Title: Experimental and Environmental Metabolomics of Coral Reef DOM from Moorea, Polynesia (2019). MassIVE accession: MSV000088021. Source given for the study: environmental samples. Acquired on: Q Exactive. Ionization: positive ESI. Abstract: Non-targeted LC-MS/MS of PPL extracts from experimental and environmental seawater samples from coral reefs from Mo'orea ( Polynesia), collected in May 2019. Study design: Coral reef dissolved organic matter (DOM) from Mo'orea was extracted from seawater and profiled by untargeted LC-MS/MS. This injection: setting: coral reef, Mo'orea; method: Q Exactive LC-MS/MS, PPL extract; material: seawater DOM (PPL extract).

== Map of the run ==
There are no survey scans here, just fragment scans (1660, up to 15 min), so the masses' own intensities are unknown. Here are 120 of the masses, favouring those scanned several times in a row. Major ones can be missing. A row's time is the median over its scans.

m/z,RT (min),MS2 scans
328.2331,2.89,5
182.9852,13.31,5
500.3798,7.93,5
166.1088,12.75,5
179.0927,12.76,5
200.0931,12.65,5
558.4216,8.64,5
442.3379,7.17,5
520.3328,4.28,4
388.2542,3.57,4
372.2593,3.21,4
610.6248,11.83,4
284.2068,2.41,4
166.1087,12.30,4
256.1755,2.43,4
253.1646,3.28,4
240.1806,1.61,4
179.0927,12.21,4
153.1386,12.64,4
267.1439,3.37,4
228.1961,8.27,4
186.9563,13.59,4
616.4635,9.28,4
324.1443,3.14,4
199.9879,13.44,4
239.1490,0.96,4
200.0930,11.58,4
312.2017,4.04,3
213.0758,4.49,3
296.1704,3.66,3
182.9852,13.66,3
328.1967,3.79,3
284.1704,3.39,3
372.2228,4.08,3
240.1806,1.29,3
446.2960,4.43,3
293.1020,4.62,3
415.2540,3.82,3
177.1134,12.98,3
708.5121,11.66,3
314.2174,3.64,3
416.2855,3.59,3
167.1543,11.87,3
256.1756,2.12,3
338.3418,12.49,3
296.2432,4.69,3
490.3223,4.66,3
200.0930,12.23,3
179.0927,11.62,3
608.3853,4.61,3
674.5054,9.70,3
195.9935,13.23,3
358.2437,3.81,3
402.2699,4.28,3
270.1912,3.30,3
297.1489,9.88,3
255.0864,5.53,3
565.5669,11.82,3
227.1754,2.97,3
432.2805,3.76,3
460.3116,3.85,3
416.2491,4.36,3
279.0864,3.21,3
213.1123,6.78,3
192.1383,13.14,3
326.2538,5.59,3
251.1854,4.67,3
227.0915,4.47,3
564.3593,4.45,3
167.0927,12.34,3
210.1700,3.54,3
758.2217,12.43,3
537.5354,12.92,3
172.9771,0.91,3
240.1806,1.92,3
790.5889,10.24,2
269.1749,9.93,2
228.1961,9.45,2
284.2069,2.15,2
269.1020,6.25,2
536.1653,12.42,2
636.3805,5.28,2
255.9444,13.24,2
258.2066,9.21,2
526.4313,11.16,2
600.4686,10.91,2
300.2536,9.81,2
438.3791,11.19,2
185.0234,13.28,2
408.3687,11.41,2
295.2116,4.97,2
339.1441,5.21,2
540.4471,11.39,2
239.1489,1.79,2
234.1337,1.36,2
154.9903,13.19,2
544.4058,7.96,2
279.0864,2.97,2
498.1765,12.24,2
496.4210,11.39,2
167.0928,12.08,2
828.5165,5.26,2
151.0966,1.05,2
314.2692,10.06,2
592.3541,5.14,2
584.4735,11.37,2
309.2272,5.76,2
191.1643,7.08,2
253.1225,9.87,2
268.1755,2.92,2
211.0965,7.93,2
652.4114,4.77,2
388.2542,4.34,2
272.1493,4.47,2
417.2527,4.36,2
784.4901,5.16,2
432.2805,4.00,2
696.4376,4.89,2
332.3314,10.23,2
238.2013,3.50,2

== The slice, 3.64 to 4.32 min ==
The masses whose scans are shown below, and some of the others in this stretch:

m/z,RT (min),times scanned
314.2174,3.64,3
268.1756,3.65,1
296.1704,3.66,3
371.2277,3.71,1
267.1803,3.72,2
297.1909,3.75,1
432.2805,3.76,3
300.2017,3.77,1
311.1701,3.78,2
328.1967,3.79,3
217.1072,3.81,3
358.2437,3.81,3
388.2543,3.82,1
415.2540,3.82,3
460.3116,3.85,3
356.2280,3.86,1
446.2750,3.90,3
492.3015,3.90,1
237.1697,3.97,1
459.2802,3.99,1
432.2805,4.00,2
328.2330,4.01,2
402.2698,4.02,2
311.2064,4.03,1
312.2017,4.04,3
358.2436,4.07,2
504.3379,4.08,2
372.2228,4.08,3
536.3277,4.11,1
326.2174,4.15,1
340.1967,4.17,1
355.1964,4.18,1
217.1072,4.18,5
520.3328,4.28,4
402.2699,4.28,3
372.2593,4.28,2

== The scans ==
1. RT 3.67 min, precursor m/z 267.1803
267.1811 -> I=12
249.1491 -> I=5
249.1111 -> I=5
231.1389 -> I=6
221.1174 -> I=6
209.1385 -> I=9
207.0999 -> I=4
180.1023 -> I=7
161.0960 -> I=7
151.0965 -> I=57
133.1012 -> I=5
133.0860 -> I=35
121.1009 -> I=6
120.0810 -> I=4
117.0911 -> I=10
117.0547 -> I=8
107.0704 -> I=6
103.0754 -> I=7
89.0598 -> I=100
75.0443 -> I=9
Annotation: Likely formula C12H26O6 ([M+H]+, ion C12H27O6+). Estimated probability 0.85. Likely class: Organooxygen compounds.
Assigned peaks:
- 267.1811 = precursor
- 209.1385 = C9H21O5+
- 151.0965 = C6H15O4+
- 133.1012 = C10H13+
- 133.0860 = C6H13O3+
- 121.1009 = C9H13+
- 117.0911 = C6H13O2+
- 117.0547 = C5H9O3+
- 107.0704 = C4H11O3+
- 103.0754 = C5H11O2+
- 89.0598 = C4H9O2+
- 75.0443 = C3H7O2+
Structure candidates for C12H26O6 [M+H]+, most likely first:
- CC(CO)OCC(C)OCCOCCOCCO (in silico) 0.08
- CC(CO)OC(C)COCCOCCOCCO (in silico) 0.04
- CC(O)COC(C)COCCOCCOCCO (in silico) 0.03
- none of these 0.85

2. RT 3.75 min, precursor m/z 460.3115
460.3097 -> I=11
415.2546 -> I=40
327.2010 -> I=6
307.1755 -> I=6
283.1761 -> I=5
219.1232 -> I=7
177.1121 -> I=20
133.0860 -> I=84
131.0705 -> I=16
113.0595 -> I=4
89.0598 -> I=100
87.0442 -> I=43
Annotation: Likely formula C20H42O10 ([M+NH4]+, ion C20H46NO10+). Estimated probability 0.88. Likely class: Organooxygen compounds.
Assigned peaks:
- 460.3097 = precursor
- 415.2546 = C18H39O10+
- 327.2010 = C14H31O8+
- 283.1761 = C12H27O7+
- 219.1232 = C10H19O5+
- 177.1121 = C8H17O4+
- 133.0860 = C6H13O3+
- 131.0705 = C6H11O3+
- 113.0595 = C6H9O2+
- 89.0598 = C4H9O2+
- 87.0442 = C4H7O2+
Structure candidates for C20H42O10 [M+NH4]+, most likely first:
- PEG-10EO, CCOCCOCCOCCOCCOCCOCCOCCOCCOCCO 0.54
- none of these 0.46

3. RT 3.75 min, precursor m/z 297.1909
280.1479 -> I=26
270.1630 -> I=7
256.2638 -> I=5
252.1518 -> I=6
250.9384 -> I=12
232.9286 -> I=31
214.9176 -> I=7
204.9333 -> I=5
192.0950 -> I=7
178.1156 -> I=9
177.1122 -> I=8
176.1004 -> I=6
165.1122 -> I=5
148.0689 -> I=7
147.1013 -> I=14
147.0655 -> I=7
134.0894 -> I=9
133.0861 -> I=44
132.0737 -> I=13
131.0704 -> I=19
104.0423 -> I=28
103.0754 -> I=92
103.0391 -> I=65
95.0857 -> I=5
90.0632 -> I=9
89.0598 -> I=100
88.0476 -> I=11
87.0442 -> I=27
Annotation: [M+H]+ of C13H28O7; best candidate, uncertain: hexaethylene glycol monomethyl ether, COCCOCCOCCOCCOCCOCCO. Estimated probability 0.52. Likely class: Organooxygen compounds.
Assigned peaks:
- 177.1122 = C8H17O4+
- 165.1122 = C7H17O4+
- 147.1013 = C7H15O3+
- 147.0655 = C6H11O4+
- 133.0861 = C6H13O3+
- 131.0704 = C6H11O3+
- 103.0754 = C5H11O2+
- 103.0391 = C4H7O3+
- 95.0857 = C7H11+
- 89.0598 = C4H9O2+
- 87.0442 = C4H7O2+
Structure candidates for C13H28O7 [M+H]+, most likely first:
- hexaethylene glycol monomethyl ether, COCCOCCOCCOCCOCCOCCO 0.52
- none of these 0.48

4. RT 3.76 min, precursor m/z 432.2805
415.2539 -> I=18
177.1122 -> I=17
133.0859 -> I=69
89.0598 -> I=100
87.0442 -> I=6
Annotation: Likely Nonaethylene glycol, OCCOCCOCCOCCOCCOCCOCCOCCOCCO (C18H38O10, [M+NH4]+). Estimated probability 0.88. Likely class: Organooxygen compounds.
Assigned peaks:
- 415.2539 = C18H39O10+
- 177.1122 = C8H17O4+
- 133.0859 = C6H13O3+
- 89.0598 = C4H9O2+
- 87.0442 = C4H7O2+
Structure candidates for C18H38O10 [M+NH4]+, most likely first:
- Nonaethylene glycol, OCCOCCOCCOCCOCCOCCOCCOCCOCCO 0.88
- none of these 0.12

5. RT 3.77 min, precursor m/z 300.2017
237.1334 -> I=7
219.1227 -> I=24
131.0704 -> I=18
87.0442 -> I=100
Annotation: [M+NH4]+ of C12H26O7; best candidate, uncertain: Hexaethylene glycol, OCCOCCOCCOCCOCCOCCO. Estimated probability 0.61.
Assigned peaks:
- 237.1334 = C10H21O6+
- 219.1227 = C10H19O5+
- 131.0704 = C6H11O3+
- 87.0442 = C4H7O2+
Structure candidates for C12H26O7 [M+NH4]+, most likely first:
- Hexaethylene glycol, OCCOCCOCCOCCOCCOCCO 0.61
- none of these 0.39

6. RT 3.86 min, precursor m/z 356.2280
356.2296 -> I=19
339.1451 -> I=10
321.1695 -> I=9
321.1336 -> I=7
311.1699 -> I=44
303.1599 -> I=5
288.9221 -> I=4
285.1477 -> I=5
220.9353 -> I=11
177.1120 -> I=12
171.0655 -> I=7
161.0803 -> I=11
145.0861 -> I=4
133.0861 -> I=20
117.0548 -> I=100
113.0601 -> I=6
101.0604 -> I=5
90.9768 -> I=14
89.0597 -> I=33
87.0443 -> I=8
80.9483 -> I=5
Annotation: Likely formula C15H30O8 ([M+NH4]+, ion C15H34NO8+). Estimated probability 0.84.
Assigned peaks:
- 356.2296 = precursor
- 311.1699 = C13H27O8+
- 177.1120 = C8H17O4+
- 171.0655 = C8H11O4+
- 161.0803 = C7H13O4+
- 145.0861 = C7H13O3+
- 133.0861 = C6H13O3+
- 117.0548 = C5H9O3+
- 113.0601 = C6H9O2+
- 101.0604 = C5H9O2+
- 89.0597 = C4H9O2+
- 87.0443 = C4H7O2+
Structure candidates for C15H30O8 [M+NH4]+, most likely first:
- CCOC(=O)CCOCCOCCOCCOCCOCCO 0.49
- none of these 0.51

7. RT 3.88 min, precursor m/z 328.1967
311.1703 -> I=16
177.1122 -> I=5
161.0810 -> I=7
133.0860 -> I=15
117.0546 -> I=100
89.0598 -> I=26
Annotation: Likely COC(=O)COCCOCCOCCOCCOCCO (C13H26O8, [M+NH4]+). Estimated probability 0.73. Likely class: Carboxylic acids and derivatives.
Assigned peaks:
- 311.1703 = C13H27O8+
- 177.1122 = C8H17O4+
- 161.0810 = C7H13O4+
- 133.0860 = C6H13O3+
- 117.0546 = C5H9O3+
- 89.0598 = C4H9O2+
Structure candidates for C13H26O8 [M+NH4]+, most likely first:
- COC(=O)COCCOCCOCCOCCOCCO 0.73
- none of these 0.27

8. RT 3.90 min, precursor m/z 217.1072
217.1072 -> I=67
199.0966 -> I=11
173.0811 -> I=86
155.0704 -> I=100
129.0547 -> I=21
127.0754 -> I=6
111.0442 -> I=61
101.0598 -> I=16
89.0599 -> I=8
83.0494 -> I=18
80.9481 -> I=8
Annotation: [M+H]+ of C10H16O5; a weak lead is Lactone G (AA-DEG), O=C1CCCCC(=O)OCCOCCO1 or something close to it. Estimated probability 0.62.
Assigned peaks:
- 217.1072 = precursor
- 199.0966 = C10H15O4+
- 173.0811 = C8H13O4+
- 155.0704 = C8H11O3+
- 129.0547 = C6H9O3+
- 127.0754 = C7H11O2+
- 111.0442 = C6H7O2+
- 101.0598 = C5H9O2+
- 89.0599 = C4H9O2+
- 83.0494 = C5H7O+
Structure candidates for C10H16O5 [M+H]+, most likely first:
- Lactone G (AA-DEG), O=C1CCCCC(=O)OCCOCCO1 0.45
- none of these 0.55

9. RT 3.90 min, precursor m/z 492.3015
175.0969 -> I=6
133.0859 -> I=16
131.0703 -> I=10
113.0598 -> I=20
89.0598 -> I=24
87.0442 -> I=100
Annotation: [M+NH4]+ of C20H42O12; a weak lead is OCCOCCOCCOCCOCCOOCCOCCOCCOCCOCCO or something close to it. Estimated probability 0.52.
Assigned peaks:
- 175.0969 = C8H15O4+
- 133.0859 = C6H13O3+
- 131.0703 = C6H11O3+
- 113.0598 = C6H9O2+
- 89.0598 = C4H9O2+
- 87.0442 = C4H7O2+
Structure candidates for C20H42O12 [M+NH4]+, most likely first:
- OCCOCCOCCOCCOCCOOCCOCCOCCOCCOCCO 0.20
- none of these 0.80

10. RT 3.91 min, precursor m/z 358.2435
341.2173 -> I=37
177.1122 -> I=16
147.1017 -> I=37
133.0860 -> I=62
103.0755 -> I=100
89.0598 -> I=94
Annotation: Ion formula probably C15H36NO8+. A better scan would help confirm this. Estimated probability 0.69.
Assigned peaks:
- 341.2173 = C15H33O8+
- 177.1122 = C8H17O4+
- 147.1017 = C7H15O3+
- 133.0860 = C6H13O3+
- 103.0755 = C5H11O2+
- 89.0598 = C4H9O2+
Structure candidates for C15H32O8 [M+NH4]+, most likely first:
- COCCOCCOCCOCCOCCOCCOCCO 0.32
- none of these 0.68

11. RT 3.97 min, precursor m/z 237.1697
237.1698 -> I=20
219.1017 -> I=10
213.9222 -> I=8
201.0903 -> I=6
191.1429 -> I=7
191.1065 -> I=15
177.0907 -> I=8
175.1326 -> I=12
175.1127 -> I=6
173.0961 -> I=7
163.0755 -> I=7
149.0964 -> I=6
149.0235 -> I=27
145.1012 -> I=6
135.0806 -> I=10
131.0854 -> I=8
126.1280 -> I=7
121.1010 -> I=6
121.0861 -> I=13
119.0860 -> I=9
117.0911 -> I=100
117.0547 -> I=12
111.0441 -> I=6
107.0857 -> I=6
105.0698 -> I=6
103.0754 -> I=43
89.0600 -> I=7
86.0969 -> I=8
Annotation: Ion formula probably C11H25O5+. Estimated probability 0.57.
Assigned peaks:
- 237.1698 = precursor
- 175.1326 = C9H19O3+
- 149.0964 = C10H13O+
- 135.0806 = C9H11O+
- 121.1010 = C9H13+
- 121.0861 = C5H13O3+
- 119.0860 = C9H11+
- 117.0911 = C6H13O2+
- 117.0547 = C5H9O3+
- 111.0441 = C6H7O2+
- 107.0857 = C8H11+
- 105.0698 = C8H9+
- 103.0754 = C5H11O2+
- 89.0600 = C4H9O2+

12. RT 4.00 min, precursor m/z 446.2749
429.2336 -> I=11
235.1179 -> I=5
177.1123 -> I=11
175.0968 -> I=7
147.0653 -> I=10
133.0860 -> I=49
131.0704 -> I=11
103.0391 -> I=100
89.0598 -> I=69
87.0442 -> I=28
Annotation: Ion formula probably C22H40NO8+. A better scan would help confirm this. Estimated probability 0.68.
Assigned peaks:
- 235.1179 = C10H19O6+
- 177.1123 = C8H17O4+
- 175.0968 = C8H15O4+
- 147.0653 = C6H11O4+
- 133.0860 = C6H13O3+
- 131.0704 = C6H11O3+
- 103.0391 = C4H7O3+
- 89.0598 = C4H9O2+
- 87.0442 = C4H7O2+

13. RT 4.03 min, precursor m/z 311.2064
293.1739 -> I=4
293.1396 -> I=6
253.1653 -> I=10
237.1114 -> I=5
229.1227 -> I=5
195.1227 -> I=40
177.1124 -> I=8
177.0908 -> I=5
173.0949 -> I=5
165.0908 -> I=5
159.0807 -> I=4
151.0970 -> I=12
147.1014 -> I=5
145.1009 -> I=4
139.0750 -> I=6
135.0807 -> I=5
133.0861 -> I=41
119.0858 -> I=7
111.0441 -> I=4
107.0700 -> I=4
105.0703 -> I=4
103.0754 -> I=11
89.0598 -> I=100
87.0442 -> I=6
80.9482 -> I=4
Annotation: Likely formula C14H30O7 ([M+H]+, ion C14H31O7+). Estimated probability 0.81. Likely class: Organooxygen compounds.
Assigned peaks:
- 253.1653 = C11H25O6+
- 195.1227 = C8H19O5+
- 177.1124 = C8H17O4+
- 165.0908 = C10H13O2+
- 159.0807 = C11H11O+
- 151.0970 = C6H15O4+
- 147.1014 = C7H15O3+
- 145.1009 = C11H13+
- 139.0750 = C8H11O2+
- 135.0807 = C9H11O+
- 133.0861 = C6H13O3+
- 119.0858 = C9H11+
- 111.0441 = C6H7O2+
- 107.0700 = C4H11O3+
- 105.0703 = C8H9+
- 103.0754 = C5H11O2+
- 89.0598 = C4H9O2+
- 87.0442 = C4H7O2+

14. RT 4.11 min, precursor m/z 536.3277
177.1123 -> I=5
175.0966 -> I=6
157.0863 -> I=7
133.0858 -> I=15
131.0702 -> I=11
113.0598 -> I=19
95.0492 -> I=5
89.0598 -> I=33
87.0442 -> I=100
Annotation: Likely formula C22H46O13 ([M+NH4]+, ion C22H50NO13+). Estimated probability 0.84. Likely class: Organooxygen compounds.
Assigned peaks:
- 177.1123 = C8H17O4+
- 175.0966 = C8H15O4+
- 157.0863 = C8H13O3+
- 133.0858 = C6H13O3+
- 131.0702 = C6H11O3+
- 113.0598 = C6H9O2+
- 95.0492 = C6H7O+
- 89.0598 = C4H9O2+
- 87.0442 = C4H7O2+

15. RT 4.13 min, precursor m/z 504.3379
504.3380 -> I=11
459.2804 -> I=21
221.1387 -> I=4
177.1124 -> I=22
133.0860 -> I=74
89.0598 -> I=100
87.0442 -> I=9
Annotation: [M+NH4]+ of C22H46O11; a weak lead is OCCOCCOCCOCCOCCCCOCCOCCOCCOCCOCCO or something close to it. Estimated probability 0.52. Likely class: Organooxygen compounds.
Assigned peaks:
- 504.3380 = precursor
- 459.2804 = C20H43O11+
- 221.1387 = C10H21O5+
- 177.1124 = C8H17O4+
- 133.0860 = C6H13O3+
- 89.0598 = C4H9O2+
- 87.0442 = C4H7O2+

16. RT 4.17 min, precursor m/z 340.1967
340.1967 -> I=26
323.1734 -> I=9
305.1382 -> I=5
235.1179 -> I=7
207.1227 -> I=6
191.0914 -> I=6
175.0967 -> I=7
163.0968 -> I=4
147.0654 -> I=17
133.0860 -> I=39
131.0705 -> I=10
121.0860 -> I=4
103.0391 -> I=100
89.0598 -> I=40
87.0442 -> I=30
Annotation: [M+NH4]+ of C14H26O8; best candidate, uncertain: 1,4,7,10,13,16,19-heptaoxacyclohenicosan-2-one, O=C1COCCOCCOCCOCCOCCOCCO1. Estimated probability 0.64.
Assigned peaks:
- 340.1967 = precursor
- 235.1179 = C10H19O6+
- 207.1227 = C9H19O5+
- 191.0914 = C8H15O5+
- 175.0967 = C8H15O4+
- 163.0968 = C7H15O4+
- 147.0654 = C6H11O4+
- 133.0860 = C6H13O3+
- 131.0705 = C6H11O3+
- 121.0860 = C5H13O3+
- 103.0391 = C4H7O3+
- 89.0598 = C4H9O2+
- 87.0442 = C4H7O2+
Structure candidates for C14H26O8 [M+NH4]+, most likely first:
- 1,4,7,10,13,16,19-heptaoxacyclohenicosan-2-one, O=C1COCCOCCOCCOCCOCCOCCO1 0.64
- none of these 0.36

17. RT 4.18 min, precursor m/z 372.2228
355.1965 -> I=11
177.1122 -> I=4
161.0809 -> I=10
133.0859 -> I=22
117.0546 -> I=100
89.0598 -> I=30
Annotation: Likely COC(=O)COCCOCCOCCOCCOCCOCCO (C15H30O9, [M+NH4]+). Estimated probability 0.73. Likely class: Carboxylic acids and derivatives.
Assigned peaks:
- 355.1965 = C15H31O9+
- 177.1122 = C8H17O4+
- 161.0809 = C7H13O4+
- 133.0859 = C6H13O3+
- 117.0546 = C5H9O3+
- 89.0598 = C4H9O2+
Structure candidates for C15H30O9 [M+NH4]+, most likely first:
- COC(=O)COCCOCCOCCOCCOCCOCCO 0.73
- O=C(O)CCOCCOCCOCCOCCOCCOCCO 0.05
- none of these 0.22

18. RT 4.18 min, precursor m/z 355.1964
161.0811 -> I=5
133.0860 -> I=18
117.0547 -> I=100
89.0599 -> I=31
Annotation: [M+H]+ of C15H30O9; best candidate, uncertain: COC(=O)COCCOCCOCCOCCOCCOCCO. Estimated probability 0.62. Likely class: Carboxylic acids and derivatives.
Assigned peaks:
- 161.0811 = C7H13O4+
- 133.0860 = C6H13O3+
- 117.0547 = C5H9O3+
- 89.0599 = C4H9O2+
Structure candidates for C15H30O9 [M+H]+, most likely first:
- COC(=O)COCCOCCOCCOCCOCCOCCO 0.62
- none of these 0.38

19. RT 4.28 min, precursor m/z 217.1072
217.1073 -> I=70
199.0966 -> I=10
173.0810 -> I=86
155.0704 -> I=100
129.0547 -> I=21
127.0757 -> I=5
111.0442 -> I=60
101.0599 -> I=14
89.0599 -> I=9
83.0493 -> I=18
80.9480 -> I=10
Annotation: [M+H]+ of C10H16O5; a weak lead is Lactone G (AA-DEG), O=C1CCCCC(=O)OCCOCCO1 or something close to it. Estimated probability 0.62.
Assigned peaks:
- 217.1073 = precursor
- 199.0966 = C10H15O4+
- 173.0810 = C8H13O4+
- 155.0704 = C8H11O3+
- 129.0547 = C6H9O3+
- 127.0757 = C7H11O2+
- 111.0442 = C6H7O2+
- 101.0599 = C5H9O2+
- 89.0599 = C4H9O2+
- 83.0493 = C5H7O+
Structure candidates for C10H16O5 [M+H]+, most likely first:
- Lactone G (AA-DEG), O=C1CCCCC(=O)OCCOCCO1 0.44
- none of these 0.56

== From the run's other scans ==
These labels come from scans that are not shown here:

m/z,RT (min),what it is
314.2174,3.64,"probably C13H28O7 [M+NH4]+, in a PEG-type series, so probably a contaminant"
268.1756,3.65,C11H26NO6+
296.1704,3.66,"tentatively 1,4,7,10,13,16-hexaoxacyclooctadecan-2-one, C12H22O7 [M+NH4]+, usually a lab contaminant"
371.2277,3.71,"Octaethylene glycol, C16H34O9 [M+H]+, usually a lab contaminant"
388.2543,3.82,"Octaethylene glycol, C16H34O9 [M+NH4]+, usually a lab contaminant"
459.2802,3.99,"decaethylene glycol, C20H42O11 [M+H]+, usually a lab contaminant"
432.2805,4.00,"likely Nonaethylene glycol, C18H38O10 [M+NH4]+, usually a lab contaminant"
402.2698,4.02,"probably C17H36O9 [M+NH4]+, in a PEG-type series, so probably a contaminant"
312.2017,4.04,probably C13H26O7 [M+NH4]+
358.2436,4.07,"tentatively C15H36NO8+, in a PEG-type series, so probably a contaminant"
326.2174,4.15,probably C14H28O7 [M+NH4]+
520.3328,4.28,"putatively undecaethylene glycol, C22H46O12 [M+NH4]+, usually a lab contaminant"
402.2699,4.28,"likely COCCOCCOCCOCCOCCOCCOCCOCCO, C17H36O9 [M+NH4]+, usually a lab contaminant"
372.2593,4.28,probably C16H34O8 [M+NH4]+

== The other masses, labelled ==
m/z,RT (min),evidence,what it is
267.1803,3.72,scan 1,probably C12H26O6 [M+H]+
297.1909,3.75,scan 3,"tentatively hexaethylene glycol monomethyl ether, C13H28O7 [M+H]+, usually a lab contaminant"
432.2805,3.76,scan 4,"likely Nonaethylene glycol, C18H38O10 [M+NH4]+, usually a lab contaminant"
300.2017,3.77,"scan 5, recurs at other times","tentatively Hexaethylene glycol, C12H26O7 [M+NH4]+, usually a lab contaminant (perhaps background, or a peak's tail)"
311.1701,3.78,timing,"probably [M+H]+ of the molecule that gives 328.1967 (likely COC(=O)COCCOCCOCCOCCOCCO), usually a lab contaminant"
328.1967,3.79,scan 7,"likely COC(=O)COCCOCCOCCOCCOCCO, C13H26O8 [M+NH4]+, usually a lab contaminant"
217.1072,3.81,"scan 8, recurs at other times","tentatively Lactone G (AA-DEG) or an isomer, C10H16O5 [M+H]+, usually a lab contaminant (perhaps background, or a peak's tail)"
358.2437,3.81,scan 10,"tentatively C15H36NO8+, in a PEG-type series, so probably a contaminant"
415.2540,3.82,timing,"probably [M+H]+ of the molecule that gives 432.2805 (likely Nonaethylene glycol), usually a lab contaminant"
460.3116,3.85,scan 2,"probably C20H42O10 [M+NH4]+, in a PEG-type series, so probably a contaminant"
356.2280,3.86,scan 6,probably C15H30O8 [M+NH4]+
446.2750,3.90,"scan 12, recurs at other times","tentatively C22H40NO8+ (perhaps background, or a peak's tail)"
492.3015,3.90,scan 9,"tentatively OCCOCCOCCOCCOCCOOCCOCCOCCOCCOCCO or an isomer, C20H42O12 [M+NH4]+, usually a lab contaminant"
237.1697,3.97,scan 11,tentatively C11H25O5+
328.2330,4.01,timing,probably [M+NH4]+ of the molecule that gives 311.2064 (C14H30O7)
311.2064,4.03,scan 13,probably C14H30O7 [M+H]+
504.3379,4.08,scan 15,"tentatively OCCOCCOCCOCCOCCCCOCCOCCOCCOCCOCCO or an isomer, C22H46O11 [M+NH4]+, usually a lab contaminant"
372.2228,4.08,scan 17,"likely COC(=O)COCCOCCOCCOCCOCCOCCO, C15H30O9 [M+NH4]+, usually a lab contaminant"
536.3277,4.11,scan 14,probably C22H46O13 [M+NH4]+
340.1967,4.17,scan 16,"tentatively 1,4,7,10,13,16,19-heptaoxacyclohenicosan-2-one, C14H26O8 [M+NH4]+, usually a lab contaminant"
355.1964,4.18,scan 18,"tentatively COC(=O)COCCOCCOCCOCCOCCOCCO, C15H30O9 [M+H]+, usually a lab contaminant"
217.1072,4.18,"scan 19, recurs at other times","tentatively Lactone G (AA-DEG) or an isomer, C10H16O5 [M+H]+, usually a lab contaminant (perhaps background, or a peak's tail)"

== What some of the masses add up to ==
- At 3.76 min, 2 masses probably come from one molecule, likely Nonaethylene glycol (C18H38O10), usually a lab contaminant: 432.2805 [M+NH4]+ and 415.2540 [M+H]+.
- At 3.79 min, 2 masses probably come from one molecule, likely COC(=O)COCCOCCOCCOCCOCCO (C13H26O8), usually a lab contaminant: 328.1967 [M+NH4]+ and 311.1701 [M+H]+.
- At 4.03 min, 2 masses probably come from one molecule, C14H30O7: 311.2064 [M+H]+ and 328.2330 [M+NH4]+.